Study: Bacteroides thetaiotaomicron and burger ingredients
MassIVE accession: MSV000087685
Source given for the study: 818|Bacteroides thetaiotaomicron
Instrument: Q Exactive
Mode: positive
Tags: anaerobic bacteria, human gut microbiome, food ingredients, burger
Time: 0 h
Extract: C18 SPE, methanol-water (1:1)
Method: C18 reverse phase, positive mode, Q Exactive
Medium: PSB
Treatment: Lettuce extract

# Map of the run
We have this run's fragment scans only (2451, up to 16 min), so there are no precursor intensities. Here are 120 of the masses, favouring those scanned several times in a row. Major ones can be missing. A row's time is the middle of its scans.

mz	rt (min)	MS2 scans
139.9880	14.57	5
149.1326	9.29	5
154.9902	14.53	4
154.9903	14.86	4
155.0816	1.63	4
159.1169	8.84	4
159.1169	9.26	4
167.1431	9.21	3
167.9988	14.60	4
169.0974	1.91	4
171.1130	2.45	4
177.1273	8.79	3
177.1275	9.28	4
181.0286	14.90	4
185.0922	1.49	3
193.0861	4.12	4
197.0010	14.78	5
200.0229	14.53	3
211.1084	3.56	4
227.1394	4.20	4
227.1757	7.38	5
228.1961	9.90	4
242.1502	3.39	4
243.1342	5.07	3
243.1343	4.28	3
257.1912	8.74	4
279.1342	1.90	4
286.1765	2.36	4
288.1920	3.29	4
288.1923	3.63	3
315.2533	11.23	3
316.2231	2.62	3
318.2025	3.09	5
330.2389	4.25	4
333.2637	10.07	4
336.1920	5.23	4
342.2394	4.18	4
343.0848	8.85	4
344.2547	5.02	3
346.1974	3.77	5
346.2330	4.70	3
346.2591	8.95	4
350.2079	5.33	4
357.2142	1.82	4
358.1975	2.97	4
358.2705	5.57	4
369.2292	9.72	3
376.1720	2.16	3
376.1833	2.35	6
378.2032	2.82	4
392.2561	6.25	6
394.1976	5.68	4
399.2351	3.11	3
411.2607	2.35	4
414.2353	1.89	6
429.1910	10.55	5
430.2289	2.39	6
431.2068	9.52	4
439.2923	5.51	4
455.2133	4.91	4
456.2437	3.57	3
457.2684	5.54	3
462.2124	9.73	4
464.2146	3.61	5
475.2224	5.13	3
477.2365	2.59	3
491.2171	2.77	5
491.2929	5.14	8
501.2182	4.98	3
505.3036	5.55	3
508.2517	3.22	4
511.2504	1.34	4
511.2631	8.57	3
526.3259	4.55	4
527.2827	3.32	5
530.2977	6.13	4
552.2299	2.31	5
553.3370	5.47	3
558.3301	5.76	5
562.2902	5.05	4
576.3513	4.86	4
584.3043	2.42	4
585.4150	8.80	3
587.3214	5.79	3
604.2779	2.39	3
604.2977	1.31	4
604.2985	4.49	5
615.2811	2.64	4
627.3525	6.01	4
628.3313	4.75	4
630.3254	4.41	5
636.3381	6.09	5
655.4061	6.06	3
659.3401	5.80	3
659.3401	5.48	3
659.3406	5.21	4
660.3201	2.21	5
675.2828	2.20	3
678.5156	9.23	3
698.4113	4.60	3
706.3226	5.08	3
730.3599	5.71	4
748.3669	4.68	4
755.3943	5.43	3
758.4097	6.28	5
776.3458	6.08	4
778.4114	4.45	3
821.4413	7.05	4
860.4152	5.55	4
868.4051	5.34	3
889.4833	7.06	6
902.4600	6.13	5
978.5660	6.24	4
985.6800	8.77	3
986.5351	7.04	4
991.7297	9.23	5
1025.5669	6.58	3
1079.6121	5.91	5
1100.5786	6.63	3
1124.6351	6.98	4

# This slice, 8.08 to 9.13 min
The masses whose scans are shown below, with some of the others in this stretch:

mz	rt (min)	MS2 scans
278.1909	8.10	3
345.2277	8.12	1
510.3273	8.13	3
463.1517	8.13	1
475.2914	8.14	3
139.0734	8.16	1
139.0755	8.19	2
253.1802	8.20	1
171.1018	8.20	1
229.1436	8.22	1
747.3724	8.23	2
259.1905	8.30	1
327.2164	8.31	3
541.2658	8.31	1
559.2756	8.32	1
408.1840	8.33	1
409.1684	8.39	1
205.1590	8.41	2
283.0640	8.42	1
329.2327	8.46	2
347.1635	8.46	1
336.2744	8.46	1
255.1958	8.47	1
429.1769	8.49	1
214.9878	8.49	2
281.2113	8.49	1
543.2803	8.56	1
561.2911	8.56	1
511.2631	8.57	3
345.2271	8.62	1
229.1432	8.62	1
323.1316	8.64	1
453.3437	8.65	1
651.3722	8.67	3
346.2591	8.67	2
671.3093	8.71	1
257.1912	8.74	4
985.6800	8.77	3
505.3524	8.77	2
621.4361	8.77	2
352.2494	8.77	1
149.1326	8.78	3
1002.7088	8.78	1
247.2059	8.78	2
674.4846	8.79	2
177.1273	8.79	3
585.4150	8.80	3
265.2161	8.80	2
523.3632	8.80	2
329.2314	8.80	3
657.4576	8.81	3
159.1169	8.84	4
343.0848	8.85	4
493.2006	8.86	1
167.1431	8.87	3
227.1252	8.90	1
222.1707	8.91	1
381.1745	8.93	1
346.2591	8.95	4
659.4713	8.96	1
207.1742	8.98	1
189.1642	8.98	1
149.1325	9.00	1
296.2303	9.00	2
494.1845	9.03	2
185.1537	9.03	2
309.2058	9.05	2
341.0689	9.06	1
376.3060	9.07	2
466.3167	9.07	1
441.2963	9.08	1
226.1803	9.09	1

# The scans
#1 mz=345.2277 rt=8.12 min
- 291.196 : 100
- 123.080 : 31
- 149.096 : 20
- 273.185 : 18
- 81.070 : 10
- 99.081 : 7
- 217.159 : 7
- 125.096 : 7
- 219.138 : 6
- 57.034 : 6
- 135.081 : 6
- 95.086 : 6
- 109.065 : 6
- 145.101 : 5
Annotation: C18H33O6+; most likely C18H32O6 as [M+H]+. No structure assigned.
Chance of each structure for C18H32O6 [M+H]+: 7% delta14-10-PhytoF, CCC(O)C=CC1OC(C(O)CCCCCCCC(=O)O)CC1O; 6% FA 18:2+4O, CCC(O)C1CC(O)C(C=CC(O)CCCCCCCC(=O)O)O1; 4% delta10-13-PhytoF, CCC1OC(C(O)C=CC(O)CCCCCCCC(=O)O)CC1O; 4% delta14-9-PhytoF, CCC(O)C=CC(O)C1CC(O)C(CCCCCCCC(=O)O)O1; 79% other
Peaks: 57.034: C3H5O+; 81.070: C6H9+; 95.086: C7H11+; 99.081: C6H11O+; 109.065: C7H9O+; 123.080: C8H11O+; 125.096: C8H13O+; 135.081: C9H11O+; 145.101: C11H13+; 149.096: C10H13O+; 217.159: C15H21O+; 273.185: C18H25O2+; 291.196: C18H27O3+ (3 H2O lost)

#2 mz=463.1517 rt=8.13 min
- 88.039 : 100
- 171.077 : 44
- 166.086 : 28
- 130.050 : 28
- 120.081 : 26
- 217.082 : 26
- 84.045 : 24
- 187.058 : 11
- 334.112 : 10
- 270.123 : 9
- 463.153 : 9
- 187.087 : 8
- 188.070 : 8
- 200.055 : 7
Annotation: Small ions: 171.077 C7H11N2O3+, 130.050 C5H8NO3+, 120.081 C8H10N+, 88.039 C3H6NO2+, 84.045 C4H6NO+. No confident formula. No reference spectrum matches.

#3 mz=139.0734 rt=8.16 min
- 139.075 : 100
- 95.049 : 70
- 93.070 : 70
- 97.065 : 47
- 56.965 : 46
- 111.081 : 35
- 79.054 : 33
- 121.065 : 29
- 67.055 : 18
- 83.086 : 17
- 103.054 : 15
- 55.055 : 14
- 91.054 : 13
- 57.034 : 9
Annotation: Small ions: 97.065 C6H9O+, 95.049 C6H7O+, 83.086 C6H11+, 67.055 C5H7+, 57.034 C3H5O+, 55.055 C4H7+. No confident formula. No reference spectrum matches.

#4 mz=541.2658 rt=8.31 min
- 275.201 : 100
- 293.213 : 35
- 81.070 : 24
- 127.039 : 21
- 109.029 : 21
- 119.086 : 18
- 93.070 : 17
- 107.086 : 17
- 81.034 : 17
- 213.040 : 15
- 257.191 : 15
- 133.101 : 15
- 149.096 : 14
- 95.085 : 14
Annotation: Small ions: 149.096 C10H13O+, 133.101 C10H13+, 127.039 C6H7O3+, 119.086 C9H11+, 109.029 C6H5O2+, 107.086 C8H11+, 95.085 C7H11+, 93.070 C7H9+, 81.070 C6H9+, 81.034 C5H5O+. No confident formula. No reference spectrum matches.

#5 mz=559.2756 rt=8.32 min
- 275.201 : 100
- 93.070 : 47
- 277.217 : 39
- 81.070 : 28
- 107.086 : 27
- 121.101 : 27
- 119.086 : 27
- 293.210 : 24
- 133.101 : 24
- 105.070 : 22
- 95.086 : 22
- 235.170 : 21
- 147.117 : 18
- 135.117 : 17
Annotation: Neutral losses: C12H20O10 to 235.170. Small ions: 147.117 C11H15+, 135.117 C10H15+, 133.101 C10H13+, 121.101 C9H13+, 119.086 C9H11+, 107.086 C8H11+, 105.070 C8H9+, 95.086 C7H11+, 93.070 C7H9+, 81.070 C6H9+. No confident formula. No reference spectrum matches.

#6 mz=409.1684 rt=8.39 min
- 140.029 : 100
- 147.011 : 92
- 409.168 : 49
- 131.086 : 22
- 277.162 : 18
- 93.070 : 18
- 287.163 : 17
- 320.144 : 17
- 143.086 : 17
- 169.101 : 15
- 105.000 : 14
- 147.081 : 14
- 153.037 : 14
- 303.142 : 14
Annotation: Tentative formulas, best first: C21H29O6S+, score 0.85. The first would be C21H28O6S as [M+H]+. Under C21H29O6S+: fragment formulas: 303.142 C18H23O2S+, 277.162 C17H25OS+, 169.101 C13H13+, 153.037 C8H9OS+, 147.081 C10H11O+, 147.011 C5H7O3S+, 143.086 C11H11+, 131.086 C10H11+, 105.000 C3H5O2S+, 93.070 C7H9+. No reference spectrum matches.

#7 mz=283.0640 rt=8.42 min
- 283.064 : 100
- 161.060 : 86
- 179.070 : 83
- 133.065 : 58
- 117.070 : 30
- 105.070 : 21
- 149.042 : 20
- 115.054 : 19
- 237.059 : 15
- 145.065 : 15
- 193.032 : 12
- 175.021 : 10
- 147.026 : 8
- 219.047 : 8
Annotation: Neutral losses: CH2O2 to 237.059. Tentative formulas, best first: C13H15O5S+, score 0.88. The first would be C13H14O5S as [M+H]+. Under C13H15O5S+: fragment formulas: 237.059 C12H13O3S+, 219.047 C12H11O2S+, 193.032 C10H9O2S+, 179.070 C10H11O3+, 175.021 C10H7OS+, 161.060 C10H9O2+, 149.042 C9H9S+, 147.026 C9H7S+, 145.065 C10H9O+, 133.065 C9H9O+, 117.070 C9H9+, 115.054 C9H7+, 105.070 C8H9+. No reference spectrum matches.

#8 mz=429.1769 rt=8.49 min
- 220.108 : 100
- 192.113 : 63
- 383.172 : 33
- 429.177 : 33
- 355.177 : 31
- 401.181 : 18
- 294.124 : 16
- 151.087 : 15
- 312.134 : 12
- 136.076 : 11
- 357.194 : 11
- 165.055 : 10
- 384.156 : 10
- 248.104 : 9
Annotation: Tentative composition C21H25N4O6+.
Peaks: 136.076: C8H10NO+; 151.087: C8H11N2O+; 165.055: C9H9O3+; 192.113: C10H14N3O+; 220.108: C11H14N3O2+; 248.104: C12H14N3O3+ (C9H11NO3 lost); 294.124: C17H16N3O2+ (C4H9NO4 lost); 312.134: C17H18N3O3+ (C4H7NO3 lost); 355.177: C19H23N4O3+ (C2H2O3 lost); 383.172: C20H23N4O4+ (CH2O2 lost); 384.156: C20H22N3O5+ (CH3NO lost); 401.181: C20H25N4O5+ (CO lost); 429.177: C21H25N4O6+ precursor

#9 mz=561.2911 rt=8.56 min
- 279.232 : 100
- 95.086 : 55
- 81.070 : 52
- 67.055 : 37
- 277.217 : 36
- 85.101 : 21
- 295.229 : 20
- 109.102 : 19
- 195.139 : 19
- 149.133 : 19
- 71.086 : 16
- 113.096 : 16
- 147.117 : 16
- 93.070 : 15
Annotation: Small ions: 149.133 C11H17+, 147.117 C11H15+, 113.096 C7H13O+, 109.102 C8H13+, 95.086 C7H11+, 93.070 C7H9+, 85.101 C6H13+, 81.070 C6H9+, 71.086 C5H11+, 67.055 C5H7+. No confident formula. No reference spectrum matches.

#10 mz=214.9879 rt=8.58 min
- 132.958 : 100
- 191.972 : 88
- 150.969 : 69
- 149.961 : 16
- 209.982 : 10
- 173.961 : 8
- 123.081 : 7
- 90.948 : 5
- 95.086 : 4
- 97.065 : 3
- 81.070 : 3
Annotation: Reads as inorganic or metal-containing ion.

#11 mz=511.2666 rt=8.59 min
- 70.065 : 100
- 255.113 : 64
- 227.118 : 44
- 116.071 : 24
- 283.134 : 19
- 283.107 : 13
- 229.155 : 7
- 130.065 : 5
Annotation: Small ions: 116.071 C5H10NO2+, 70.065 C4H8N+. No confident formula. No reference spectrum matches.

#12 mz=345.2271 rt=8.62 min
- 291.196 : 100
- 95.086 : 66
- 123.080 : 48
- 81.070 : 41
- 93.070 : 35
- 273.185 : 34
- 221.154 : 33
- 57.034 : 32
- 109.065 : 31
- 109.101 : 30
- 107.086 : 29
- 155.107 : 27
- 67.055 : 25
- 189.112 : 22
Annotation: Neutral losses: 3 H2O to 291.196. Small ions: 155.107 C9H15O2+, 123.080 C8H11O+, 109.101 C8H13+, 109.065 C7H9O+, 107.086 C8H11+, 95.086 C7H11+, 93.070 C7H9+, 81.070 C6H9+, 67.055 C5H7+, 57.034 C3H5O+. No confident formula. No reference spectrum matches.

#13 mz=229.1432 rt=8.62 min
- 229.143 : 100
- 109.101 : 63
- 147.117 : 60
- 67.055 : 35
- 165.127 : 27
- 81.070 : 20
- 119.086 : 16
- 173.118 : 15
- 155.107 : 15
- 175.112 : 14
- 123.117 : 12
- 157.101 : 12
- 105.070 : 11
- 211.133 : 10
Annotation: A weak lead: FA 12:2;O2, C12H20O4, [M+H]+.
Peaks: 67.055: C5H7+ (C7H14O4 lost); 81.070: C6H9+ (C6H12O4 lost); 105.070: C8H9+; 109.101: C8H13+ (C4H8O4 lost); 119.086: C9H11+; 123.117: C9H15+ (C3H6O4 lost); 147.117: C11H15+; 155.107: C9H15O2+ (C3H6O2 lost); 157.101: C12H13+; 165.127: C11H17O+ (CH2O2 + H2O lost); 173.118: C9H17O3+ (C3H4O lost); 175.112: C12H15O+ (3 H2O lost); 211.133: C12H19O3+ (H2O lost); 229.143: C12H21O4+ precursor

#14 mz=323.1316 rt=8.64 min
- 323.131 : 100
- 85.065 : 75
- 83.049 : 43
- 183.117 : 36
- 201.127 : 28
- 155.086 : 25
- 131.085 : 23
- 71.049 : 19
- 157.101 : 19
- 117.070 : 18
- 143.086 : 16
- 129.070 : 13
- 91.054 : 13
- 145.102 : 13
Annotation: Tentative formulas, best first: C17H23O4S+, score 0.85. The first would be C17H22O4S as [M+H]+. Under C17H23O4S+: fragment formulas: 201.127 C14H17O+, 183.117 C14H15+, 157.101 C12H13+, 155.086 C12H11+, 145.102 C11H13+, 143.086 C11H11+, 131.085 C10H11+, 129.070 C10H9+, 117.070 C9H9+, 91.054 C7H7+, 85.065 C5H9O+, 83.049 C5H7O+, 71.049 C4H7O+. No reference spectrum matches.

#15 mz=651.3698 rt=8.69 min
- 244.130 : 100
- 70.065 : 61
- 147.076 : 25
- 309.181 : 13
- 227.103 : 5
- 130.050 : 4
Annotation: Tentative composition C31H51N6O9+.
Peaks: 70.065: C4H8N+; 130.050: C5H8NO3+; 147.076: C5H11N2O3+; 244.130: C10H18N3O4+

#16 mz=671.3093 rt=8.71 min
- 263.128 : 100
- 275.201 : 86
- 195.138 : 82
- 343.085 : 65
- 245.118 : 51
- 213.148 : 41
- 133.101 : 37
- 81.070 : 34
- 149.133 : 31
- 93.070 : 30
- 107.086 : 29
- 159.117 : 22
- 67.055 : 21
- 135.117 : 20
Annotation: Tentative formulas, best first: C33H51O12S+, score 0.51. The first would be C33H50O12S as [M+H]+. Under C33H51O12S+: fragment formulas: 343.085 C15H19O7S+, 275.201 C18H27O2+, 263.128 C15H19O4+, 245.118 C15H17O3+, 213.148 C12H21O3+, 195.138 C12H19O2+, 159.117 C12H15+, 149.133 C11H17+, 135.117 C10H15+, 133.101 C10H13+, 107.086 C8H11+, 93.070 C7H9+, 81.070 C6H9+, 67.055 C5H7+. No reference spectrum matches.

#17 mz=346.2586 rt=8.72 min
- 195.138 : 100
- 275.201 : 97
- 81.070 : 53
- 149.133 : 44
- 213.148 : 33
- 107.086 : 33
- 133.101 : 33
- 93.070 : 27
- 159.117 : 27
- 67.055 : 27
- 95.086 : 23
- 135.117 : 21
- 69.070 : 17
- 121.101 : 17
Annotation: C18H36NO5+; most likely C18H32O5 as [M+NH4]+. No structure assigned. Class: Fatty Acyls.
Peaks: 67.055: C5H7+; 69.070: C5H9+; 81.070: C6H9+; 93.070: C7H9+; 95.086: C7H11+; 107.086: C8H11+; 121.101: C9H13+; 133.101: C10H13+; 135.117: C10H15+; 149.133: C11H17+; 159.117: C12H15+; 213.148: C12H21O3+ (C6H15NO2 lost); 275.201: C18H27O2+

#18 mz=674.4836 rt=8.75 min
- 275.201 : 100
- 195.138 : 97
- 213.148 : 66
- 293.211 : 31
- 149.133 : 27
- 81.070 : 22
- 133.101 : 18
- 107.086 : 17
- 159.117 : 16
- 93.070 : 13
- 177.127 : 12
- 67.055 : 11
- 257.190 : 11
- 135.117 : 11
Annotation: C36H68NO10+; most likely C36H64O10 as [M+NH4]+. No structure assigned.
Peaks: 67.055: C5H7+; 81.070: C6H9+; 93.070: C7H9+; 107.086: C8H11+; 133.101: C10H13+; 135.117: C10H15+; 149.133: C11H17+; 159.117: C12H15+; 177.127: C12H17O+; 195.138: C12H19O2+; 213.148: C12H21O3+; 257.190: C18H25O+; 275.201: C18H27O2+; 293.211: C18H29O3+

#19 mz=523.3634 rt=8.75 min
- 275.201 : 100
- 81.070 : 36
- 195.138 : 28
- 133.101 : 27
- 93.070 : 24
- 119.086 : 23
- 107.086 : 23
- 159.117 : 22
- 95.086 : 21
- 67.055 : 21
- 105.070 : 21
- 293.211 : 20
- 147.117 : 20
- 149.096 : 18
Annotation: Tentative composition C30H51O7+.
Peaks: 67.055: C5H7+; 81.070: C6H9+; 93.070: C7H9+; 95.086: C7H11+; 105.070: C8H9+; 107.086: C8H11+; 119.086: C9H11+; 133.101: C10H13+; 147.117: C11H15+; 149.096: C10H13O+; 159.117: C12H15+; 195.138: C12H19O2+; 275.201: C18H27O2+; 293.211: C18H29O3+

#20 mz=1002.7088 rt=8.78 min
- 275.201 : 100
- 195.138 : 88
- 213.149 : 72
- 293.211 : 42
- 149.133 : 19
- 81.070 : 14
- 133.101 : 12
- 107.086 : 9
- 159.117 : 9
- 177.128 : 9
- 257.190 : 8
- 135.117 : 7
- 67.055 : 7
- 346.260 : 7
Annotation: Small ions: 159.117 C12H15+, 149.133 C11H17+, 135.117 C10H15+, 133.101 C10H13+, 107.086 C8H11+, 81.070 C6H9+, 67.055 C5H7+. No confident formula. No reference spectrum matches.

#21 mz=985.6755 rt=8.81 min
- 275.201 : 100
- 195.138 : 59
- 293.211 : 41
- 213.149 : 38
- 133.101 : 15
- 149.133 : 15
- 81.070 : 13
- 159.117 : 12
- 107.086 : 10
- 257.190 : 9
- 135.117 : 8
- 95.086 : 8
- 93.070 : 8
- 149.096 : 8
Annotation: Small ions: 159.117 C12H15+, 149.133 C11H17+, 149.096 C10H13O+, 135.117 C10H15+, 133.101 C10H13+, 107.086 C8H11+, 95.086 C7H11+, 93.070 C7H9+, 81.070 C6H9+. No confident formula. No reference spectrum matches.

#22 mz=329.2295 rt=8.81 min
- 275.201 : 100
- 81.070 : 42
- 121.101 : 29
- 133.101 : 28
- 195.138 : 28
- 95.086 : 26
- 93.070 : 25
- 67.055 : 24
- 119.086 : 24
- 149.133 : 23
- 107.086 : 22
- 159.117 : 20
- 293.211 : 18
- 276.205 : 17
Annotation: Small ions: 159.117 C12H15+, 149.133 C11H17+, 133.101 C10H13+, 121.101 C9H13+, 119.086 C9H11+, 107.086 C8H11+, 95.086 C7H11+, 93.070 C7H9+, 81.070 C6H9+, 67.055 C5H7+. No confident formula. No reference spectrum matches.

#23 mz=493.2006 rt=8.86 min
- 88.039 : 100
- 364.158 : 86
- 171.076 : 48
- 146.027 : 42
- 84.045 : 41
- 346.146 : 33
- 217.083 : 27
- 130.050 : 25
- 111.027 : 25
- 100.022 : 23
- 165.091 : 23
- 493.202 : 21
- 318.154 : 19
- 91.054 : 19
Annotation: Neutral losses: C5H7NO3 to 364.158. Tentative formulas, best first: C24H33N2O7S+, score 0.52. Under C24H33N2O7S+: assigned product ions: 364.158 C19H26NO4S+, 346.146 C19H24NO3S+, 318.154 C18H24NO2S+, 217.083 C8H13N2O5+, 171.076 C7H11N2O3+, 165.091 C10H13O2+, 146.027 C5H8NO2S+, 130.050 C5H8NO3+, 111.027 C6H7S+, 100.022 C4H6NS+, 91.054 C7H7+, 88.039 C3H6NO2+, 84.045 C4H6NO+. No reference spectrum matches.

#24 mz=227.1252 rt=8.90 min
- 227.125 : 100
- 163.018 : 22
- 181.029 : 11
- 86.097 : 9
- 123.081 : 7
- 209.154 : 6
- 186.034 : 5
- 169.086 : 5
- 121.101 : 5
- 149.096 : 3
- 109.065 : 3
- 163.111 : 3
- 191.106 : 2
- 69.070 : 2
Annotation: Small ions: 86.097 C5H12N+, 69.070 C5H9+. No confident formula. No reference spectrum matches.

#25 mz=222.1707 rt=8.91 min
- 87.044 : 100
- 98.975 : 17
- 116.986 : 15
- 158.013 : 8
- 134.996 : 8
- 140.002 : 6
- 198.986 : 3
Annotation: Tentative formulas, best first: C10H24NO4+, score 0.24. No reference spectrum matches.

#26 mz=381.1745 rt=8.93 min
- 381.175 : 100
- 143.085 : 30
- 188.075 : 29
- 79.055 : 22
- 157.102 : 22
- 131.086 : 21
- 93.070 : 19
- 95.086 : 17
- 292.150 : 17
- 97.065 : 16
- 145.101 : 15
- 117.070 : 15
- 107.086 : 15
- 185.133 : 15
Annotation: Tentative composition C20H29O5S+.
Peaks: 79.055: C6H7+; 93.070: C7H9+; 95.086: C7H11+; 97.065: C6H9O+; 107.086: C8H11+; 117.070: C9H9+; 131.086: C10H11+; 143.085: C11H11+; 145.101: C11H13+; 157.102: C12H13+; 185.133: C14H17+ (C6H12O5S lost); 292.150: C17H24O2S+•; 381.175: C20H29O5S+ precursor

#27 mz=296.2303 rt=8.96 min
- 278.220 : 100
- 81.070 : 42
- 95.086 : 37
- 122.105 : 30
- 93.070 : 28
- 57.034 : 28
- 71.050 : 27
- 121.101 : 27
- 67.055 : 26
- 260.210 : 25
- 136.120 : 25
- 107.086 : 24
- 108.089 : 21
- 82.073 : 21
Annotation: Composition C18H31O3+; not identified further. What was isolated is the M+1 isotope of that ion.

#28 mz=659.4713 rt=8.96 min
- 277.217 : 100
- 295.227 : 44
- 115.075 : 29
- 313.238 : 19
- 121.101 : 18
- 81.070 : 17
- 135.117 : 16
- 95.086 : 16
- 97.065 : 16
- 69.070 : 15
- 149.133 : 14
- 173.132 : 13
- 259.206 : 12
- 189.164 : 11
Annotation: Tentative composition C34H68NaO10+. Another ion of the same compound would help confirm this.
Peaks: 69.070: C5H9+; 81.070: C6H9+; 95.086: C7H11+; 97.065: C6H9O+; 115.075: C6H11O2+; 121.101: C9H13+; 135.117: C10H15+; 149.133: C11H17+; 173.132: C13H17+; 189.164: C14H21+; 259.206: C18H27O+; 277.217: C18H29O2+; 295.227: C18H31O3+; 313.238: C18H33O4+

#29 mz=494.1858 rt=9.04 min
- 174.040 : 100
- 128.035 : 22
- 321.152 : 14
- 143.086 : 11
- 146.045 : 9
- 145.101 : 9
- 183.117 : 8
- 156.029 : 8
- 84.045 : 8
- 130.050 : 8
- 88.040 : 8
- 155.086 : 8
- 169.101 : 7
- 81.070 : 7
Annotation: Small ions: 169.101 C13H13+, 156.029 C6H6NO4+, 155.086 C12H11+, 146.045 C5H8NO4+, 145.101 C11H13+, 143.086 C11H11+, 130.050 C5H8NO3+, 128.035 C5H6NO3+, 88.040 C3H6NO2+, 84.045 C4H6NO+, 81.070 C6H9+. Tentative formulas, best first: C24H32NO8S+, score 0.34. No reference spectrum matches.

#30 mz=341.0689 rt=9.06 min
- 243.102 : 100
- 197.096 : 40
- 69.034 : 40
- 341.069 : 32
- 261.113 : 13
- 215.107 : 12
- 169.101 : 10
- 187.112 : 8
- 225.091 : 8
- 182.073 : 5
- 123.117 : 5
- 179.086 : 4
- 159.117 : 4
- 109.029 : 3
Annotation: C15H17O7S+; most likely C15H16O7S as [M+H]+. No structure assigned.
Chance of each structure for C15H16O7S [M+H]+: 27% C=C1C(=O)OC2C3C(C)=CC(=O)C3=C(C)CC(OS(=O)(=O)O)C12; 3% C=C1C(=O)OC2CC(C)=C3C(=O)C=C(C)C3C(OS(=O)(=O)O)C12 (in silico); 70% other
Peaks: 69.034: C4H5O+; 169.101: C13H13+ (C2H4O7S lost); 187.112: C13H15O+ (C2H2O6S lost); 197.096: C14H13O+ (CH4O6S lost); 215.107: C14H15O2+ (CH2O5S lost); 243.102: C15H15O3+ (H2O4S lost); 261.113: C15H17O4+ (SO3 lost); 341.069: C15H17O7S+ precursor

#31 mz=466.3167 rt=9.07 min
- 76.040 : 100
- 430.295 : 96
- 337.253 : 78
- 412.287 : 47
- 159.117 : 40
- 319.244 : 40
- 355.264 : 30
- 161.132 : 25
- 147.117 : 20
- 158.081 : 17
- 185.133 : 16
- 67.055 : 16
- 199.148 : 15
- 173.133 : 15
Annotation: [M+H]+ of C26H43NO6; best candidate, uncertain: glycohyocholic acid, CC(CCC(=O)NCC(=O)O)C1CCC2C3C(O)C(O)C4CC(O)CCC4(C)C3CCC12C. Class: Steroids and steroid derivatives.
Chance of each structure for C26H43NO6 [M+H]+: 68% glycohyocholic acid, CC(CCC(=O)NCC(=O)O)C1CCC2C3C(O)C(O)C4CC(O)CCC4(C)C3CCC12C; 32% other
Peaks: 67.055: C5H7+; 76.040: C2H6NO2+; 147.117: C11H15+; 158.081: C7H12NO3+; 159.117: C12H15+; 161.132: C12H17+; 173.133: C13H17+; 185.133: C14H17+; 199.148: C15H19+; 337.253: C24H33O+; 355.264: C24H35O2+; 430.295: C26H40NO4+ (2 H2O lost)

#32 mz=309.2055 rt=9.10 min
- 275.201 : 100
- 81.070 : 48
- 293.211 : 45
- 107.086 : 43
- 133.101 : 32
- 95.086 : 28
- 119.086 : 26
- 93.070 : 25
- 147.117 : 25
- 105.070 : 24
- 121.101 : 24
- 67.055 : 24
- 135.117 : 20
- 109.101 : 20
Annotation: Composition C18H29O4+; not identified further.
Peaks: 67.055: C5H7+; 81.070: C6H9+; 93.070: C7H9+; 95.086: C7H11+; 105.070: C8H9+; 107.086: C8H11+; 109.101: C8H13+; 119.086: C9H11+ (C9H18O4 lost); 121.101: C9H13+ (C9H16O4 lost); 133.101: C10H13+ (C8H16O4 lost); 135.117: C10H15+ (C8H14O4 lost); 147.117: C11H15+ (C7H14O4 lost)

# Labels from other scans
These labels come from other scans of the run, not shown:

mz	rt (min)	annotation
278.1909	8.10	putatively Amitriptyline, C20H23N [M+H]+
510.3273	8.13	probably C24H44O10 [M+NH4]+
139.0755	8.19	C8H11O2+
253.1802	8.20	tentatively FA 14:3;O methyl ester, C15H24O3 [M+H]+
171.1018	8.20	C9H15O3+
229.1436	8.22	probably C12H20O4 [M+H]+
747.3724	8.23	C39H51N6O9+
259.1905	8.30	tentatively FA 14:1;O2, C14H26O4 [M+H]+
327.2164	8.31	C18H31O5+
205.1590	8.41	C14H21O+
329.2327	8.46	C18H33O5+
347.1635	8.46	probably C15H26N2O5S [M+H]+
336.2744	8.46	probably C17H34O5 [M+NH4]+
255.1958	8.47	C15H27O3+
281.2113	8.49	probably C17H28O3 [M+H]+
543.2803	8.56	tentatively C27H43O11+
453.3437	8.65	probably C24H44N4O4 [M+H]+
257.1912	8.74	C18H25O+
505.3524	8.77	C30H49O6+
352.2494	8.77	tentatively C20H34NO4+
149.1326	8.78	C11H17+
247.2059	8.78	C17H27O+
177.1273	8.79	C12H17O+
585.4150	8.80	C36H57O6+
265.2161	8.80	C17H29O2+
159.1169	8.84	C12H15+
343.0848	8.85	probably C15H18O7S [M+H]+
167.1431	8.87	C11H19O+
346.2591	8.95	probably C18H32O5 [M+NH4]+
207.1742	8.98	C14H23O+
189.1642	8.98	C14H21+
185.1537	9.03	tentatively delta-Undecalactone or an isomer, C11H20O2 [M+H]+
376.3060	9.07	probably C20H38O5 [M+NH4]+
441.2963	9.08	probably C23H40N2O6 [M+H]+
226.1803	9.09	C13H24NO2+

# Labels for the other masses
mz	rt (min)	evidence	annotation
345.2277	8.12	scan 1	probably C18H32O6 [M+H]+
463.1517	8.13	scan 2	not assigned
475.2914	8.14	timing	probably [M+H-H2O]+ of the molecule that gives 510.3273 (C24H44O10)
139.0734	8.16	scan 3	not assigned
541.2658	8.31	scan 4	not assigned
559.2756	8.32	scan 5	not assigned
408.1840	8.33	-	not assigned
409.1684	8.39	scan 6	not assigned
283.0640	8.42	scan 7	not assigned
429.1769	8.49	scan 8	tentatively C21H25N4O6+
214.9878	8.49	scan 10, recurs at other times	probably an inorganic or metal-containing ion (perhaps background, or a peak's tail)
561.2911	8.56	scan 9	not assigned
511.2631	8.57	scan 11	not assigned
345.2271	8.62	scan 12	not assigned
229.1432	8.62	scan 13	tentatively FA 12:2;O2, C12H20O4 [M+H]+
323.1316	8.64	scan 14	not assigned
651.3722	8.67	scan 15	tentatively C31H51N6O9+
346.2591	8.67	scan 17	probably C18H32O5 [M+NH4]+
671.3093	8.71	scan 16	not assigned
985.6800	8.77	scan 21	not assigned
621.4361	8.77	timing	probably [M+H-2H2O]+ of the molecule that gives 674.4846 (C36H64O10)
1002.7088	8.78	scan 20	not assigned
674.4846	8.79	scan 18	probably C36H64O10 [M+NH4]+
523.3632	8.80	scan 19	tentatively C30H51O7+
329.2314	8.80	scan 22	not assigned
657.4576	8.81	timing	probably [M+H]+ of the molecule that gives 674.4846 (C36H64O10)
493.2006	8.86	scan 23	not assigned
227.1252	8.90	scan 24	not assigned
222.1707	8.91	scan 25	not assigned
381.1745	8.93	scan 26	tentatively C20H29O5S+
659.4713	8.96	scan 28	tentatively C34H68NaO10+
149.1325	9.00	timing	probably [M+H-2H2O]+ of the molecule that gives 185.1537 (tentatively delta-Undecalactone or an isomer)
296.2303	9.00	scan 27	perhaps an isotope peak of C18H31O3+
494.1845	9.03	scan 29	not assigned
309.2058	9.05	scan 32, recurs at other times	C18H29O4+ (perhaps background, or a peak's tail)
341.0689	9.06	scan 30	probably C15H16O7S [M+H]+
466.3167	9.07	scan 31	tentatively glycohyocholic acid, C26H43NO6 [M+H]+

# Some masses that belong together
- At 8.13 min, 2 masses probably come from one molecule, C24H44O10: 510.3273 [M+NH4]+ and 475.2914 [M+H-H2O]+.
- At 8.79 min, 3 masses probably come from one molecule, C36H64O10: 674.4846 [M+NH4]+, 657.4576 [M+H]+ and 621.4361 [M+H-2H2O]+.
- At 9.03 min, 2 masses probably come from one molecule, tentatively delta-Undecalactone or an isomer (C11H20O2): 185.1537 [M+H]+ and 149.1325 [M+H-2H2O]+.